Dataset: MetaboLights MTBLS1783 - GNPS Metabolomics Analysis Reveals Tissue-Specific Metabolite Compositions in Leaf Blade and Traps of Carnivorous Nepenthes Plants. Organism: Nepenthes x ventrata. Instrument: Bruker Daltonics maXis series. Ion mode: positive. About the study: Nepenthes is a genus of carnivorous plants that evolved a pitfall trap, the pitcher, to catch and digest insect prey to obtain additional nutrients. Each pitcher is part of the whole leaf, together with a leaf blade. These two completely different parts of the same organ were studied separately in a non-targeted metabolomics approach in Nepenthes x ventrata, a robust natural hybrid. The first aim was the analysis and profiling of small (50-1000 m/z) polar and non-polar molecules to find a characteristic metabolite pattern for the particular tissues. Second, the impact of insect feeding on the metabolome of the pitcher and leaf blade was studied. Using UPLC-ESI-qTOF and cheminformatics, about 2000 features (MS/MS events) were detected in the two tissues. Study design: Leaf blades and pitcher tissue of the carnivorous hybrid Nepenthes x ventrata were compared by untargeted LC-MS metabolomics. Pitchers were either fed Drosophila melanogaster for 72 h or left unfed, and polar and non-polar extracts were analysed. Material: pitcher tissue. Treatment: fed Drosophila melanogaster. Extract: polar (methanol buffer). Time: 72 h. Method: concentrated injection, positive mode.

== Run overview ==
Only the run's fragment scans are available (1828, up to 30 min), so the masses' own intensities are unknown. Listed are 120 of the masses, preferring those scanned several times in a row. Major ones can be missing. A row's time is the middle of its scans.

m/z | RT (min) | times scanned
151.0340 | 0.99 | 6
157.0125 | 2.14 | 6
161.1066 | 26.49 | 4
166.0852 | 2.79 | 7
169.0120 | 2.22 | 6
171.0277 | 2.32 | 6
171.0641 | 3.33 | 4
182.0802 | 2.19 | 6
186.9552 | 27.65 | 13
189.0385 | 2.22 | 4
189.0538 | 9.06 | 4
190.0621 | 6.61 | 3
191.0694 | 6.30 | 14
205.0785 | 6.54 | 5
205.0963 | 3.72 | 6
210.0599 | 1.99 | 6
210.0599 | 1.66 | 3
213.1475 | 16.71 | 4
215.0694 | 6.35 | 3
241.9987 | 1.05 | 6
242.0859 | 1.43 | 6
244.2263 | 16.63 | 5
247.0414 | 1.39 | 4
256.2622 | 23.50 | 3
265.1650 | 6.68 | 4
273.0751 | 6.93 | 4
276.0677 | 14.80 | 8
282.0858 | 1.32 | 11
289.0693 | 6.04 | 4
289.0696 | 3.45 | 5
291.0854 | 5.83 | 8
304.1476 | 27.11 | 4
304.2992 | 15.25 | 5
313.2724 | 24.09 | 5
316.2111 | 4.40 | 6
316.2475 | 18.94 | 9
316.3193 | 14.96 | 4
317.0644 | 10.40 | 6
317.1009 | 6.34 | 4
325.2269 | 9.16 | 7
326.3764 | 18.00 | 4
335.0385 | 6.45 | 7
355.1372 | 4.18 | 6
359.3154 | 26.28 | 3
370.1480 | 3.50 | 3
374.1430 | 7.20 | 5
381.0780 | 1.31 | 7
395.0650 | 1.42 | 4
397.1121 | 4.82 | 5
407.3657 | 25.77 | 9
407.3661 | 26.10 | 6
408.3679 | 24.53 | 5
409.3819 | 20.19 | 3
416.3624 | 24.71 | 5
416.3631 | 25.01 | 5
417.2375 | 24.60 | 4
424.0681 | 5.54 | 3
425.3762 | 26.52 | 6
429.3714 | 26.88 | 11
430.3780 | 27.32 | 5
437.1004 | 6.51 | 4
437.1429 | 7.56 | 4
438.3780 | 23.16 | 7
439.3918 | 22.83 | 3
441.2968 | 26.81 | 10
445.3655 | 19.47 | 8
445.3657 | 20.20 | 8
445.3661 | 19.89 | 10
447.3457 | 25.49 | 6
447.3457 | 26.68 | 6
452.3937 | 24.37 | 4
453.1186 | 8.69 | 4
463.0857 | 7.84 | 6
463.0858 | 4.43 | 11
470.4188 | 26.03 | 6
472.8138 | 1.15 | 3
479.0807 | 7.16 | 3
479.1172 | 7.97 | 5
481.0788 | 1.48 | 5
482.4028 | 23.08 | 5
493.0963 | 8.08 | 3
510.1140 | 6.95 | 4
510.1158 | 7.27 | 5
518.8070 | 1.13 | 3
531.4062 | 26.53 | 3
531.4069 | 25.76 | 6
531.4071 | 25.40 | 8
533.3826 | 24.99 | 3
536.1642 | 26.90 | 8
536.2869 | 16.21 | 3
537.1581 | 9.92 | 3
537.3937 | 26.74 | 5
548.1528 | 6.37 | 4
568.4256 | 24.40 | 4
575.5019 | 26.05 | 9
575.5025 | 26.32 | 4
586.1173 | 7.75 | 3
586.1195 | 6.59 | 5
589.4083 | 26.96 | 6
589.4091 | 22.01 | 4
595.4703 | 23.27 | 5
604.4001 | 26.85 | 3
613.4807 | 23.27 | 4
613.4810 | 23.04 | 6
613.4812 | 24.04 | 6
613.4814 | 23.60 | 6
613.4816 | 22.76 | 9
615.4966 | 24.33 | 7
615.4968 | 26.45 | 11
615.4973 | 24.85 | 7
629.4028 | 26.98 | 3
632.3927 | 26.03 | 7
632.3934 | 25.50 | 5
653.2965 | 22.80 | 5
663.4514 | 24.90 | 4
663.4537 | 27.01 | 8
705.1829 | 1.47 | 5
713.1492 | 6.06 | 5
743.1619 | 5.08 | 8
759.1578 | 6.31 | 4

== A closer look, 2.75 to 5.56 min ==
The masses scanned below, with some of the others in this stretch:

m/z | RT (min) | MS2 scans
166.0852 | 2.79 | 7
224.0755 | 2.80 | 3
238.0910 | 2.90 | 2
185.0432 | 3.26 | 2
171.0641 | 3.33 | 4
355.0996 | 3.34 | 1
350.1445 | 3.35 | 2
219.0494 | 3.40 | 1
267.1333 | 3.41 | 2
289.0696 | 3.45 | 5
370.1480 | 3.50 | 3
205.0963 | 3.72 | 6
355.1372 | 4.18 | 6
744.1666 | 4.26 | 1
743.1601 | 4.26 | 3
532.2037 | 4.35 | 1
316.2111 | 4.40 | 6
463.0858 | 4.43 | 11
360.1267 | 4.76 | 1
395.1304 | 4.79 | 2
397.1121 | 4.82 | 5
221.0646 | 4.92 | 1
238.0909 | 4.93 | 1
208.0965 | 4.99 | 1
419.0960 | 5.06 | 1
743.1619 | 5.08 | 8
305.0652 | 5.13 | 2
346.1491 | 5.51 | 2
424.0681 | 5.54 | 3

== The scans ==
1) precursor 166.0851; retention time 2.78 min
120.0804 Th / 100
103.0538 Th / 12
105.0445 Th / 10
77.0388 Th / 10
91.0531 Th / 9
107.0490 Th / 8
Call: Phenylalanine, NC(Cc1ccccc1)C(=O)O; C9H11NO2, [M+H]+. No standard was run. Estimated probability 0.91.
Fragment ions: 120.0804 = C8H10N+ phenylalanine immonium | 107.0490 = C7H7O+ loss of C2H5NO | 103.0538 = C8H7+ loss of CH5NO2 | 91.0531 = C7H7+ benzyl/tropylium | 77.0388 = C6H5+ phenyl
Possible structures for C9H11NO2 [M+H]+ (probability): Phenylalanine, NC(Cc1ccccc1)C(=O)O: 91% | something else: 9%

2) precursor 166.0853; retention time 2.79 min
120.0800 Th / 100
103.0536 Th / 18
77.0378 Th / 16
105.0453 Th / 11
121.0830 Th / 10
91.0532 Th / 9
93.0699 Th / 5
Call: Phenylalanine, NC(Cc1ccccc1)C(=O)O; C9H11NO2, [M+H]+. No standard was run. Estimated probability 0.92. Class: Carboxylic acids and derivatives.
Fragment ions: 120.0800 = C8H10N+ phenylalanine immonium | 103.0536 = C8H7+ loss of CH5NO2 | 93.0699 = C7H9+ (*Cc1ccccc1) | 91.0532 = C7H7+ benzyl/tropylium | 77.0378 = C6H5+ phenyl
Possible structures for C9H11NO2 [M+H]+ (probability): Phenylalanine, NC(Cc1ccccc1)C(=O)O: 92% | something else: 8%

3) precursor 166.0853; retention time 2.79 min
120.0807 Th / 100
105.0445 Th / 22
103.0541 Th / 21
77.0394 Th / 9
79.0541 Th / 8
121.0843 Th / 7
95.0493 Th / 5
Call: Formula C9H11NO2, ion [M+H]+. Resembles Phenylalanine (NC(Cc1ccccc1)C(=O)O) but not peak for peak; possibly an isomer. Belongs to Organic acids and derivatives / Carboxylic acids and derivatives.
Fragment ions: 120.0807 = C8H10N+ loss of CH2O2 | 103.0541 = C8H7+ loss of CH5NO2 | 79.0541 = C6H7+ loss of C3H5NO2 | 77.0394 = C6H5+ loss of C3H7NO2

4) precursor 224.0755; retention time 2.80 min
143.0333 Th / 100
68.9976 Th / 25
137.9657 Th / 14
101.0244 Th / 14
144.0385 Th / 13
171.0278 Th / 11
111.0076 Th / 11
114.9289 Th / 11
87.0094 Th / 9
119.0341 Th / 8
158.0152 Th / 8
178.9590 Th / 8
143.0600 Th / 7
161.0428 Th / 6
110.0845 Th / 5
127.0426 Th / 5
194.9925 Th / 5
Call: The ion is C7H14NO7+. Estimated probability 0.98.
Fragment ions: 171.0278 = C7H7O5+ loss of 2 H2O + NH3 | 161.0428 = C6H9O5+ loss of CH5NO2 | 143.0333 = C6H7O4+ | 119.0341 = C4H7O4+ loss of C3H7NO3 | 111.0076 = C5H3O3+ | 101.0244 = C4H5O3+ loss of C3H9NO4 | 68.9976 = C3HO2+
Possible structures for C7H10O7 [M+NH4]+ (probability): Homocitric acid, O=C(O)CCC(O)(CC(=O)O)C(=O)O: 13% | 3-Hydroxy-3-(methoxycarbonyl)pentanedioic acid, COC(=O)C(O)(CC(=O)O)CC(=O)O: 5% | something else: 82%

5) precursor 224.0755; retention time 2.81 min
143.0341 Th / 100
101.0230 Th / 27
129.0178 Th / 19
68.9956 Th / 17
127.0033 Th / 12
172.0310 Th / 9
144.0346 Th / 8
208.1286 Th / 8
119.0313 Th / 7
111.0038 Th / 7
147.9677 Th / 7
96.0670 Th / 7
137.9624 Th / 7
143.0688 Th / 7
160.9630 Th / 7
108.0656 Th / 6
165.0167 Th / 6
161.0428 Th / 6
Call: The ion is C7H14NO7+. Estimated probability 0.94.
Fragment ions: 161.0428 = C6H9O5+ loss of CH5NO2 | 143.0341 = C6H7O4+ | 129.0178 = C5H5O4+ | 127.0033 = C5H3O4+ | 101.0230 = C4H5O3+ loss of C3H9NO4
Possible structures for C7H10O7 [M+NH4]+ (probability): 3-Hydroxy-3-(methoxycarbonyl)pentanedioic acid, COC(=O)C(O)(CC(=O)O)CC(=O)O: 16% | something else: 84%

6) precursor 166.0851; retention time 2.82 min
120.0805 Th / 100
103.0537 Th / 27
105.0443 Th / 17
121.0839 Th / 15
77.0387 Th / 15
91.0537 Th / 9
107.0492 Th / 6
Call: Phenylalanine, NC(Cc1ccccc1)C(=O)O; C9H11NO2, [M+H]+. No standard was run. Estimated probability 0.91.
Fragment ions: 120.0805 = C8H10N+ phenylalanine immonium | 107.0492 = C7H7O+ loss of C2H5NO | 103.0537 = C8H7+ loss of CH5NO2 | 91.0537 = C7H7+ benzyl/tropylium | 77.0387 = C6H5+ phenyl
Possible structures for C9H11NO2 [M+H]+ (probability): Phenylalanine, NC(Cc1ccccc1)C(=O)O: 91% | something else: 9%

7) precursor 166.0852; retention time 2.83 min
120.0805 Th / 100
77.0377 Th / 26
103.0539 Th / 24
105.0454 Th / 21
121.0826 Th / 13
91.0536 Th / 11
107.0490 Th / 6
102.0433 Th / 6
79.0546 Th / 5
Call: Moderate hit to Phenylalanine, NC(Cc1ccccc1)C(=O)O; C9H11NO2 as [M+H]+. The formula is firmer than the structure.
Fragment ions: 120.0805 = C8H10N+ loss of CH2O2 | 103.0539 = C8H7+ loss of CH5NO2 | 91.0536 = C7H7+ loss of C2H5NO2 | 79.0546 = C6H7+ loss of C3H5NO2 | 77.0377 = C6H5+ loss of C3H7NO2

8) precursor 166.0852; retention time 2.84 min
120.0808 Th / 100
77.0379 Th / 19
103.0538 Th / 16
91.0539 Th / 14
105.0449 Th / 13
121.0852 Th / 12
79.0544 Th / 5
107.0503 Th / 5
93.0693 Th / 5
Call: Formula C9H11NO2, ion [M+H]+. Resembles Phenylalanine (NC(Cc1ccccc1)C(=O)O) but not peak for peak; possibly an isomer.
Fragment ions: 120.0808 = C8H10N+ loss of CH2O2 | 103.0538 = C8H7+ loss of CH5NO2 | 93.0693 = C7H9+ loss of C2H3NO2 | 91.0539 = C7H7+ loss of C2H5NO2 | 79.0544 = C6H7+ loss of C3H5NO2 | 77.0379 = C6H5+ loss of C3H7NO2

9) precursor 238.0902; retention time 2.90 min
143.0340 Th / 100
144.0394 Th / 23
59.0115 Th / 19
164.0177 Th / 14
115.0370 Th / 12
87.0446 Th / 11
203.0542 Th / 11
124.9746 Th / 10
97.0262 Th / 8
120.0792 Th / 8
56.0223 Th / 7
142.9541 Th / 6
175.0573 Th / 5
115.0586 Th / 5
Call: Ion C8H16NO7+, likely [M+NH4]+ of C8H12O7; structure open. Estimated probability 0.95.
Fragment ions: 203.0542 = C8H11O6+ loss of H2O + NH3 | 164.0177 = C4H6NO6+ loss of C4H10O | 143.0340 = C6H7O4+ | 87.0446 = C4H7O2+ loss of C4H9NO5 | 59.0115 = C2H3O2+ loss of C6H13NO5
Possible structures for C8H12O7 [M+NH4]+ (probability): dimethyl (2R)-2-(formyloxymethyl)-2-hydroxybutanedioate, COC(=O)CC(O)(COC=O)C(=O)OC: 7% | dimethyl citrate, COC(=O)CC(O)(CC(=O)O)C(=O)OC: 6% | something else: 87%

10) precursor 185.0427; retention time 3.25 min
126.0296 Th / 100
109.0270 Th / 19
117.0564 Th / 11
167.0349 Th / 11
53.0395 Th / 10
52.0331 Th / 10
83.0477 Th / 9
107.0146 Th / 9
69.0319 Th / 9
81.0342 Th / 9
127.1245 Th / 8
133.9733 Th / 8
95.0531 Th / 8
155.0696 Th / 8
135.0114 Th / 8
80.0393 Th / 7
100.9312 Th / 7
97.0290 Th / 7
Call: Tentatively 3-O-methylgallic acid, COc1cc(C(=O)O)cc(O)c1O (C8H8O5, [M+H]+). Estimated probability 0.58.
Fragment ions: 167.0349 = C8H7O4+ loss of H2O | 109.0270 = C6H5O2+ loss of C2H4O3 | 97.0290 = C5H5O2+ loss of C3H4O3 | 83.0477 = C5H7O+ loss of C3H2O4 | 81.0342 = C5H5O+ loss of C3H4O4 | 53.0395 = C4H5+ loss of C4H4O5
Possible structures for C8H8O5 [M+H]+ (probability): 3-O-methylgallic acid, COc1cc(C(=O)O)cc(O)c1O: 58% | something else: 42%

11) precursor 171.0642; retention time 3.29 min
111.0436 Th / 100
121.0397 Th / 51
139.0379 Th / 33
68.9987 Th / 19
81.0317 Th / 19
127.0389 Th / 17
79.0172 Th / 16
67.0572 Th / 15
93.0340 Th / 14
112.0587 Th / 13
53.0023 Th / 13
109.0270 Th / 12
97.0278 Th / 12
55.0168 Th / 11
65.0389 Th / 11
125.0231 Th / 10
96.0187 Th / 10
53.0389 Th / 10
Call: Ion C8H11O4+, likely [M+H]+ of C8H10O4; structure open. Estimated probability 0.94. Class: Phenols.
Fragment ions: 139.0379 = C7H7O3+ loss of CH4O | 127.0389 = C6H7O3+ loss of C2H4O | 125.0231 = C6H5O3+ loss of C2H6O | 111.0436 = C6H7O2+ loss of C2H4O2 | 109.0270 = C6H5O2+ loss of C2H6O2 | 97.0278 = C5H5O2+ loss of C3H6O2 | 93.0340 = C6H5O+ loss of C2H6O3 | 79.0172 = C5H3O+ loss of C3H8O3 | 65.0389 = C5H5+ loss of C3H6O4 | 55.0168 = C3H3O+ loss of C5H8O3 | 53.0389 = C4H5+ loss of C4H6O4 | 53.0023 = C3HO+ loss of C5H10O3

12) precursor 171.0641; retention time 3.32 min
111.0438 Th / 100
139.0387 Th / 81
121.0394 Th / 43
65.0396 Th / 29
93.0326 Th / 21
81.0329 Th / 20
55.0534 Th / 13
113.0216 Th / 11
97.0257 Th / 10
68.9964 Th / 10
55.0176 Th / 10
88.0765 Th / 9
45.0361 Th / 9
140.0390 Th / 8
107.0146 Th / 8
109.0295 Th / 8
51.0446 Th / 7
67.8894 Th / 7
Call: Ion C8H11O4+, likely [M+H]+ of C8H10O4; structure open. Estimated probability 0.97.
Fragment ions: 139.0387 = C7H7O3+ loss of CH4O | 111.0438 = C6H7O2+ loss of C2H4O2 | 109.0295 = C6H5O2+ loss of C2H6O2 | 93.0326 = C6H5O+ loss of C2H6O3 | 81.0329 = C5H5O+ loss of C3H6O3 | 68.9964 = C3HO2+ loss of C5H10O2 | 65.0396 = C5H5+ loss of C3H6O4 | 55.0534 = C4H7+ loss of C4H4O4 | 55.0176 = C3H3O+ loss of C5H8O3

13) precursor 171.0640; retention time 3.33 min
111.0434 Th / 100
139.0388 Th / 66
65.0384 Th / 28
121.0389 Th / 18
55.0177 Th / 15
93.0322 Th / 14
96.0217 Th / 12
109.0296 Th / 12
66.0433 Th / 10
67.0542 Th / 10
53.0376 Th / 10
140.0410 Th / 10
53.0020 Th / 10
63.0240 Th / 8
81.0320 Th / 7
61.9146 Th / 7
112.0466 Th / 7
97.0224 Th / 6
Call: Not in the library, but it fragments like 2,6-Dimethoxy-4-methylphenol (COc1cc(C)cc(OC)c1O) offset by +1.9793 = +O -CH2. Likely C8H10O4, observed as [M+H]+. The link is tentative.
Fragment ions: 139.0388 = C7H7O3+ loss of CH4O | 111.0434 = C6H7O2+ loss of C2H4O2 | 93.0322 = C6H5O+ loss of C2H6O3 | 81.0320 = C5H5O+ loss of C3H6O3 | 67.0542 = C5H7+ loss of C3H4O4 | 65.0384 = C5H5+ loss of C3H6O4 | 55.0177 = C3H3O+ loss of C5H8O3 | 53.0376 = C4H5+ loss of C4H6O4

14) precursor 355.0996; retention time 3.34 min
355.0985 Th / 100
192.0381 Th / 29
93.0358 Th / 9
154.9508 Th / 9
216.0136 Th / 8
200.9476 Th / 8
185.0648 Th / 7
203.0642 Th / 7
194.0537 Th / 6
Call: [M+Na]+ of C14H20O9; a weak lead is Koaburaside, COc1cc(OC2OC(CO)C(O)C(O)C2O)cc(OC)c1O or something close to it. Estimated probability 0.51. Class: Organooxygen compounds. This scan alone may not settle the call.
Fragment ions: 355.0985 = C14H20NaO9+ (precursor) | 185.0648 = C5H13O7+ loss of C9H7NaO2
Possible structures for C14H20O9 [M+Na]+ (probability): Koaburaside, COc1cc(OC2OC(CO)C(O)C(O)C2O)cc(OC)c1O: 15% | Leonuriside A, COc1cc(O)cc(OC)c1OC1OC(CO)C(O)C(O)C1O: 8% | COc1ccc(O)c(OC2OC(CO)C(O)C(O)C2O)c1OC: 3% | something else: 74%

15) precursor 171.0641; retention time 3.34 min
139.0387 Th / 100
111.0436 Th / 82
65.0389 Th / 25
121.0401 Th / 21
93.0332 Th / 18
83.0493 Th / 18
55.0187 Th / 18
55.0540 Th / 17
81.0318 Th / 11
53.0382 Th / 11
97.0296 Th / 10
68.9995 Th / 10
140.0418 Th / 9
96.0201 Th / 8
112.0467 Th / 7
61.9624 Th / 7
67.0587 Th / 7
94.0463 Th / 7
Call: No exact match. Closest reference: 2,6-Dimethoxy-4-methylphenol, COc1cc(C)cc(OC)c1O ([M+H]+ 169.0859), shifted by +1.9793 (+O -CH2). Ion C8H11O4+, neutral C8H10O4. The link is tentative.
Fragment ions: 139.0387 = C7H7O3+ loss of CH4O | 111.0436 = C6H7O2+ loss of C2H4O2 | 93.0332 = C6H5O+ loss of C2H6O3 | 83.0493 = C5H7O+ loss of C3H4O3 | 65.0389 = C5H5+ loss of C3H6O4 | 55.0187 = C3H3O+ loss of C5H8O3 | 53.0382 = C4H5+ loss of C4H6O4

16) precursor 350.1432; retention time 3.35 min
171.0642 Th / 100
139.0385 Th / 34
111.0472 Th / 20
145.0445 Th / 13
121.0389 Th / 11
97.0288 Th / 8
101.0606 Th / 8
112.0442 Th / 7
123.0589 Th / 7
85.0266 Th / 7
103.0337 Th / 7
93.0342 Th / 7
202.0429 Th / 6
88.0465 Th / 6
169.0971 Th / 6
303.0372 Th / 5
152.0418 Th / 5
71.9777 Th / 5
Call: Comes out with scan 14, and the two masses fit one molecule, C14H20O9, as [M+Na]+ there and [M+NH4]+ here. The ion is then C14H24NO9+.
Fragment ions: 171.0642 = C8H11O4+ loss of C6H13NO5 | 139.0385 = C7H7O3+ | 101.0606 = C5H9O2+ | 97.0288 = C5H5O2+ | 93.0342 = C6H5O+
Possible structures for C14H20O9 [M+NH4]+ (probability): Koaburaside, COc1cc(OC2OC(CO)C(O)C(O)C2O)cc(OC)c1O: 28% | COc1ccc(O)c(OC2OC(CO)C(O)C(O)C2O)c1OC: 11% | COc1cc(OC2OC(CO)C(O)C(O)C2O)cc(O)c1OC: 8% | COc1cccc(OOC2OC(CO)C(O)C(O)C2O)c1OC: 3% | something else: 50%

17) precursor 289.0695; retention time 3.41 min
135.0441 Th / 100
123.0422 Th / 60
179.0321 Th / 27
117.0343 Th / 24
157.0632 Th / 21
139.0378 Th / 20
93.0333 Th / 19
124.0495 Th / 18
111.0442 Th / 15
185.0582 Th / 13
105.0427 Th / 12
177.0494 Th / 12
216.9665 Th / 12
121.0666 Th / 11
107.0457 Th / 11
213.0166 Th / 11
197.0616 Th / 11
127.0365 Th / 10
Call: The ion is C15H13O6+. Estimated probability 0.97.
Fragment ions: 185.0582 = C12H9O2+ loss of C3H4O4 | 179.0321 = C9H7O4+ loss of C6H6O2 | 157.0632 = C11H9O+ loss of C4H4O5 | 139.0378 = C7H7O3+ loss of C8H6O3 | 135.0441 = C8H7O2+ loss of C7H6O4 | 117.0343 = C8H5O+ loss of C7H8O5 | 111.0442 = C6H7O2+ loss of C9H6O4 | 93.0333 = C6H5O+ loss of C9H8O5
Possible structures for C15H12O6 [M+H]+ (probability): O=C1c2cc(O)cc(O)c2OCC1c1ccc(O)c(O)c1: 6% | 3',4',5,7-Tetrahydroxyisoflavanone, O=C1c2c(O)cc(O)cc2OCC1c1ccc(O)c(O)c1: 5% | something else: 89%

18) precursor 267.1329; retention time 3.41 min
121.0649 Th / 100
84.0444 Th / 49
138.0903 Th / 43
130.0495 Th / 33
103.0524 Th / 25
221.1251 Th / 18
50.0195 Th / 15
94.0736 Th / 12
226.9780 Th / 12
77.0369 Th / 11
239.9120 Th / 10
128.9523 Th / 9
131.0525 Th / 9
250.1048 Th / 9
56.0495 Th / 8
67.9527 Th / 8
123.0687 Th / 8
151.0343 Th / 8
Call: Tentatively gamma-glutamyltyramine, NC(CCC(=O)NCCc1ccc(O)cc1)C(=O)O (C13H18N2O4, [M+H]+). Estimated probability 0.63. Class: Carboxylic acids and derivatives. This scan alone may not settle the call.
Fragment ions: 250.1048 = C13H16NO4+ loss of NH3 | 138.0903 = C8H12NO+ loss of C5H7NO3 | 130.0495 = C5H8NO3+ loss of C8H11NO | 121.0649 = C8H9O+ loss of C5H10N2O3 | 84.0444 = C4H6NO+ loss of C9H13NO3 | 56.0495 = C3H6N+
Possible structures for C13H18N2O4 [M+H]+ (probability): gamma-glutamyltyramine, NC(CCC(=O)NCCc1ccc(O)cc1)C(=O)O: 63% | NC(=O)CCC(NCCc1ccc(O)cc1)C(=O)O: 4% | something else: 33%

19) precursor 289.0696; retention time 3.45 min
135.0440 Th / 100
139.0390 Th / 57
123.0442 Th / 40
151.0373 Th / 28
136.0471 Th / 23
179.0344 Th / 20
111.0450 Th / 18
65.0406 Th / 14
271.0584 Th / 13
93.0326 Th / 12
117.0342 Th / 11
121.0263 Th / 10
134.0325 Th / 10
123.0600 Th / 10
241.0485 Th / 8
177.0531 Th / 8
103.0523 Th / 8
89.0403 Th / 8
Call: Ion C15H13O6+, likely [M+H]+ of C15H12O6; structure open. Estimated probability 0.94.
Fragment ions: 271.0584 = C15H11O5+ loss of H2O | 241.0485 = C14H9O4+ loss of CH4O2 | 179.0344 = C9H7O4+ loss of C6H6O2 | 177.0531 = C10H9O3+ loss of C5H4O3 | 151.0373 = C8H7O3+ loss of C7H6O3 | 139.0390 = C7H7O3+ loss of C8H6O3 | 135.0440 = C8H7O2+ loss of C7H6O4 | 123.0442 = C7H7O2+ loss of C8H6O4 | 117.0342 = C8H5O+ loss of C7H8O5 | 111.0450 = C6H7O2+ loss of C9H6O4 | 93.0326 = C6H5O+ loss of C9H8O5
Possible structures for C15H12O6 [M+H]+ (probability): O=C1Cc2c(O)cc(O)cc2OC1c1ccc(O)c(O)c1: 13% | 2-(3,4-dihydroxyphenyl)-4H-chromene-4,5,7-triol, Oc1cc(O)c2c(c1)OC(c1ccc(O)c(O)c1)=CC2O: 6% | 4-(5,7-dihydroxy-2H-chromen-3-yl)benzene-1,2,3-triol, Oc1cc(O)c2c(c1)OCC(c1ccc(O)c(O)c1O)=C2: 3% | something else: 78%

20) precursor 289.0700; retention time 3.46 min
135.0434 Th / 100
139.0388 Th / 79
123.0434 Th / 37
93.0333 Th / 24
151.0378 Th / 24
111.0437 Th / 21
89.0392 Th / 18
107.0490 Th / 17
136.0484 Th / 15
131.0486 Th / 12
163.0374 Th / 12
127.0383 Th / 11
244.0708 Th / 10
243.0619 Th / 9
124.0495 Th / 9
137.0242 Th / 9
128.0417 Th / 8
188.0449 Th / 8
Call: Ion C15H13O6+, likely [M+H]+ of C15H12O6; structure open. Estimated probability 0.93.
Fragment ions: 163.0374 = C9H7O3+ loss of C6H6O3 | 151.0378 = C8H7O3+ loss of C7H6O3 | 139.0388 = C7H7O3+ loss of C8H6O3 | 137.0242 = C7H5O3+ loss of C8H8O3 | 135.0434 = C8H7O2+ loss of C7H6O4 | 131.0486 = C9H7O+ loss of C6H6O5 | 127.0383 = C6H7O3+ loss of C9H6O3 | 123.0434 = C7H7O2+ loss of C8H6O4 | 111.0437 = C6H7O2+ loss of C9H6O4 | 107.0490 = C7H7O+ loss of C8H6O5 | 93.0333 = C6H5O+ loss of C9H8O5 | 89.0392 = C7H5+
Possible structures for C15H12O6 [M+H]+ (probability): O=C1Cc2c(O)cc(O)cc2OC1c1ccc(O)c(O)c1: 13% | 2-(3,4-dihydroxyphenyl)-4H-chromene-4,5,7-triol, Oc1cc(O)c2c(c1)OC(c1ccc(O)c(O)c1)=CC2O: 6% | 4-(5,7-dihydroxy-2H-chromen-3-yl)benzene-1,2,3-triol, Oc1cc(O)c2c(c1)OCC(c1ccc(O)c(O)c1O)=C2: 3% | something else: 78%

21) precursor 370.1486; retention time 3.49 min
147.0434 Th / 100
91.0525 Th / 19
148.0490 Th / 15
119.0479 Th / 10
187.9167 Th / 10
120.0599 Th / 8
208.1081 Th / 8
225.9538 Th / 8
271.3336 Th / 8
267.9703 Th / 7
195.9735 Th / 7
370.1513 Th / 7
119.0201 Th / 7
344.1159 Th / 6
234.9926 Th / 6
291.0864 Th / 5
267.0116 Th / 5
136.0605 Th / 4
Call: Tentative composition C17H24NO8+. Estimated probability 0.80.
Fragment ions: 370.1513 = C17H24NO8+ (precursor) | 291.0864 = C15H15O6+ | 147.0434 = C9H7O2+ | 136.0605 = C4H10NO4+ | 119.0479 = C8H7O+

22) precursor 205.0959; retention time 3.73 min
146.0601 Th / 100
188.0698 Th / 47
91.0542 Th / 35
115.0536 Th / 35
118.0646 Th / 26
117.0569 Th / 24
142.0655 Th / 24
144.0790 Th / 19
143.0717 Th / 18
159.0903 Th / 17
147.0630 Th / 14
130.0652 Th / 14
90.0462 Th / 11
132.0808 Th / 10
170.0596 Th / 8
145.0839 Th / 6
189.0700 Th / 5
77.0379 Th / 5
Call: Tryptophan, C11H12N2O2, [M+H]+, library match (level 2). SMILES NC(Cc1c[nH]c2ccccc12)C(=O)O.
Fragment ions: 188.0698 = C11H10NO2+ loss of NH3 | 170.0596 = C11H8NO+ loss of H2O + NH3 | 159.0903 = C10H11N2+ tryptophan immonium | 146.0601 = C9H8NO+ loss of C2H5NO | 142.0655 = C10H8N+ loss of CH5NO2 | 132.0808 = C9H10N+ (*Cc1c[nH]c2ccccc12) | 130.0652 = C9H8N+ indolylmethyl (quinolinium) | 118.0646 = C8H8N+ (*c1c[nH]c2ccccc12) | 115.0536 = C9H7+ loss of C2H6N2O2 | 91.0542 = C7H7+ loss of C4H6N2O2

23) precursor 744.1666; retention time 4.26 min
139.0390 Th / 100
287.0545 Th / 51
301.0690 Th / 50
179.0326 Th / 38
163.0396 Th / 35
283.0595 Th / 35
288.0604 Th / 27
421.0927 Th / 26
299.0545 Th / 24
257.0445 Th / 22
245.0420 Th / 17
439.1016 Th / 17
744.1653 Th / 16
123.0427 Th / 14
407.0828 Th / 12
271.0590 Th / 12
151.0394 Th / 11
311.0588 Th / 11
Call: Tentative composition C35H35O16S+. The selected precursor is its M+1 isotope peak. Estimated probability 0.59.

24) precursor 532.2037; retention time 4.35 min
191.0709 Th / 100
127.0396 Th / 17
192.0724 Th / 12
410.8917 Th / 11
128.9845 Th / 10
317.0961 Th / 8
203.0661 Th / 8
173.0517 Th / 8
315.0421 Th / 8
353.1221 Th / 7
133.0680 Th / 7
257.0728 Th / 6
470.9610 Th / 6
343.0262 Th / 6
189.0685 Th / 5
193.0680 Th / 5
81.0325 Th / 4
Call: Ion C23H34NO13+, likely [M+NH4]+ of C23H30O13; structure open. Estimated probability 0.85. Class: Organooxygen compounds. This scan alone may not settle the call.
Fragment ions: 353.1221 = C17H21O8+ loss of C6H13NO5 | 343.0262 = C13H11O11+ loss of C10H23NO2 | 191.0709 = C11H11O3+ | 189.0685 = C15H9+ | 127.0396 = C6H7O3+ | 81.0325 = C5H5O+

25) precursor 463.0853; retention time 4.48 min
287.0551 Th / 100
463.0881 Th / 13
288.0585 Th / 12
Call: The ion is C21H19O12+. Estimated probability 0.99. Class: Flavonoids.
Fragment ions: 463.0881 = C21H19O12+ (precursor) | 287.0551 = C15H11O6+ loss of C6H8O6
Possible structures (probability): O=C(O)C1OC(Oc2cc3c(O)cc(O)cc3[o+]c2-c2ccc(O)c(O)c2)C(O)C(O)C1O as [M]+: 10% | O=C(O)C1OC(Oc2cc(O)c3cc(O)c(-c4ccc(O)c(O)c4)[o+]c3c2)C(O)C(O)C1O as [M]+: 5% | Luteolin 7-glucuronide, O=C(O)C1OC(Oc2cc(O)c3c(=O)cc(-c4ccc(O)c(O)c4)oc3c2)C(O)C(O)C1O as [M+H]+: 4% | something else: 81%

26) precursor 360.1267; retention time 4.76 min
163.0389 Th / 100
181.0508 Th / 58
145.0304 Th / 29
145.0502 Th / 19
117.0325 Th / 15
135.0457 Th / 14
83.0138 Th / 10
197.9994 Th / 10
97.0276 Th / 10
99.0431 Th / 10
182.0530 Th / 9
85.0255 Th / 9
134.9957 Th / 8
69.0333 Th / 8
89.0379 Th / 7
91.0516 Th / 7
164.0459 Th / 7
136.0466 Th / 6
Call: The ion is C15H22NO9+. Estimated probability 1.00. Class: Organooxygen compounds.
Fragment ions: 163.0389 = C9H7O3+ loss of C6H15NO6 | 145.0502 = C6H9O4+ | 117.0325 = C8H5O+ | 99.0431 = C5H7O2+ | 97.0276 = C5H5O2+ | 89.0379 = C7H5+ | 83.0138 = C4H3O2+ | 69.0333 = C4H5O+

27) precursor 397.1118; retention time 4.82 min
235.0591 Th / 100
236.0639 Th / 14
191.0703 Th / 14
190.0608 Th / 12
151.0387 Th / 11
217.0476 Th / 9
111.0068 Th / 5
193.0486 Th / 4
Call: Ion C18H21O10+, likely [M+H]+ of C18H20O10; structure open. Estimated probability 0.97.
Fragment ions: 235.0591 = C12H11O5+ loss of C6H10O5 | 217.0476 = C12H9O4+ loss of C6H12O6 | 193.0486 = C10H9O4+ | 191.0703 = C11H11O3+ | 151.0387 = C8H7O3+ | 111.0068 = C5H3O3+
Possible structures for C18H20O10 [M+H]+ (probability): Cc1cc(OC2OC(CO)C(O)C(O)C2O)cc2oc(CC(=O)O)cc(=O)c12 (in silico): 9% | Cc1cc(O)cc2oc(CC(=O)OC3OC(CO)C(O)C(O)C3O)cc(=O)c12 (in silico): 3% | something else: 88%

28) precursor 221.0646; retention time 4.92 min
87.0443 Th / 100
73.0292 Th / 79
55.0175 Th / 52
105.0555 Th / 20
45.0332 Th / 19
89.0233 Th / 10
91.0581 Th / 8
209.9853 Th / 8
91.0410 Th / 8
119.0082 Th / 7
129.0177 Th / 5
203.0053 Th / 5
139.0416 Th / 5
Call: Ion C8H13O7+, likely [M+H]+ of C8H12O7; structure open. Estimated probability 0.96.
Fragment ions: 129.0177 = C5H5O4+ loss of C3H8O3 | 105.0555 = C4H9O3+ loss of C4H4O4 | 89.0233 = C3H5O3+ loss of C5H8O4 | 87.0443 = C4H7O2+ loss of C4H6O5 | 73.0292 = C3H5O2+ loss of C5H8O5 | 55.0175 = C3H3O+ loss of C5H10O6 | 45.0332 = C2H5O+ loss of C6H8O6

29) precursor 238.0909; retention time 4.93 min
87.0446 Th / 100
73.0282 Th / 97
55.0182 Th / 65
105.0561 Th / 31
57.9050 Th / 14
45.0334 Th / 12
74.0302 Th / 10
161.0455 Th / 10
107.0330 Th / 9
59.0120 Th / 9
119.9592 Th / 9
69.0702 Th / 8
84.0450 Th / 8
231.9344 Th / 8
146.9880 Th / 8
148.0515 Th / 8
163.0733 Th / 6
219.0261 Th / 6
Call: Appears at about the same time as scan 28, and the two masses fit one molecule, C8H12O7, as [M+H]+ there and [M+NH4]+ here. That would make the ion C8H16NO7+.
Fragment ions: 107.0330 = C3H7O4+ loss of C5H9NO3 | 87.0446 = C4H7O2+ loss of C4H9NO5 | 73.0282 = C3H5O2+ loss of C5H11NO5 | 69.0702 = C5H9+ loss of C3H7NO7 | 59.0120 = C2H3O2+ loss of C6H13NO5 | 55.0182 = C3H3O+ loss of C5H13NO6 | 45.0334 = C2H5O+ loss of C6H11NO6

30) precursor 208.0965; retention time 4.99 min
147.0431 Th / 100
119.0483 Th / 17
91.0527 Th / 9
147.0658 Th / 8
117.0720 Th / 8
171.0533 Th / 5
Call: The ion is C11H14NO3+. Estimated probability 1.00.
Fragment ions: 147.0431 = C9H7O2+ loss of C2H7NO | 119.0483 = C8H7O+ loss of C3H7NO2

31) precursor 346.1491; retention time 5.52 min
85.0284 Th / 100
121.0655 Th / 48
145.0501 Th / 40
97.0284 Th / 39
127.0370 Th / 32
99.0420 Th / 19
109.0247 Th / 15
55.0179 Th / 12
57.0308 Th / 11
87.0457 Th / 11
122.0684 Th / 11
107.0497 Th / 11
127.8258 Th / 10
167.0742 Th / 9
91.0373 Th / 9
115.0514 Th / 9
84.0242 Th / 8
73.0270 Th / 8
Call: Ion C15H24NO8+, likely [M+NH4]+ of C15H20O8; structure open. Estimated probability 0.96.
Fragment ions: 145.0501 = C6H9O4+ | 121.0655 = C8H9O+ | 107.0497 = C7H7O+ | 97.0284 = C5H5O2+ | 85.0284 = C4H5O2+ | 73.0270 = C3H5O2+ | 55.0179 = C3H3O+
Possible structures for C15H20O8 [M+NH4]+ (probability): 3-phenyllactyl-glucose, O=C(OC1OC(CO)C(O)C(O)C1O)C(O)Cc1ccccc1: 14% | O=C(O)C(Cc1ccccc1)OC1OC(CO)C(O)C(O)C1O (in silico): 6% | O=C(O)C(COC1OC(CO)C(O)C(O)C1O)c1ccccc1: 3% | something else: 77%

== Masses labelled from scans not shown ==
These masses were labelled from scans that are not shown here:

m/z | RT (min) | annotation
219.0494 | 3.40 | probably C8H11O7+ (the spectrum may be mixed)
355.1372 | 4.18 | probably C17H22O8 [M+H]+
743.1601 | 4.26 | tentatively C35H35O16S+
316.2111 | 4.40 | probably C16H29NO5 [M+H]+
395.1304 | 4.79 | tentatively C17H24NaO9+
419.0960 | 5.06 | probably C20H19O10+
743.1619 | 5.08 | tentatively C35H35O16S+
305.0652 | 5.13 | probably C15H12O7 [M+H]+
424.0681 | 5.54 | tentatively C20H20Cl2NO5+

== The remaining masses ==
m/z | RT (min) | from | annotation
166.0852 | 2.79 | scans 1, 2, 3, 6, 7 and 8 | Phenylalanine, C9H11NO2 [M+H]+
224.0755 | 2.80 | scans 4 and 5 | C7H14NO7+
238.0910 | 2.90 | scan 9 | probably C8H12O7 [M+NH4]+
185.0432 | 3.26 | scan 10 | tentatively 3-O-methylgallic acid, C8H8O5 [M+H]+
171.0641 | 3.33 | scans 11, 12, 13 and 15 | probably C8H10O4 [M+H]+
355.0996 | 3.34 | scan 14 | tentatively Koaburaside or an isomer, C14H20O9 [M+Na]+
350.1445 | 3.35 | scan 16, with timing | probably [M+NH4]+ of the molecule that gives 355.0996 (tentatively Koaburaside or an isomer)
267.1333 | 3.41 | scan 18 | tentatively gamma-glutamyltyramine, C13H18N2O4 [M+H]+
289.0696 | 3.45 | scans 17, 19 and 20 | probably C15H12O6 [M+H]+
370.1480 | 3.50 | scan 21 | tentatively C17H24NO8+
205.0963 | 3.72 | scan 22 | putatively Tryptophan, C11H12N2O2 [M+H]+
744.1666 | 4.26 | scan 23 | perhaps an isotope peak of C35H35O16S+
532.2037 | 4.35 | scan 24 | probably C23H30O13 [M+NH4]+
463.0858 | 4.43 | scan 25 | C21H19O12+
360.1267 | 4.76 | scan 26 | C15H22NO9+
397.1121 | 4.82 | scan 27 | probably C18H20O10 [M+H]+
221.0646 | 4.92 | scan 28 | probably C8H12O7 [M+H]+
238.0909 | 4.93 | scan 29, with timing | probably [M+NH4]+ of the molecule that gives 221.0646 (C8H12O7)
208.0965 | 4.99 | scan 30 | C11H14NO3+
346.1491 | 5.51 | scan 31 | probably C15H20O8 [M+NH4]+

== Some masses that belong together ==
- At 3.34 min, 2 masses probably come from one molecule, tentatively Koaburaside or an isomer (C14H20O9): 355.0996 [M+Na]+ and 350.1445 [M+NH4]+.
- At 4.92 min, 2 masses probably come from one molecule, C8H12O7: 221.0646 [M+H]+ and 238.0909 [M+NH4]+.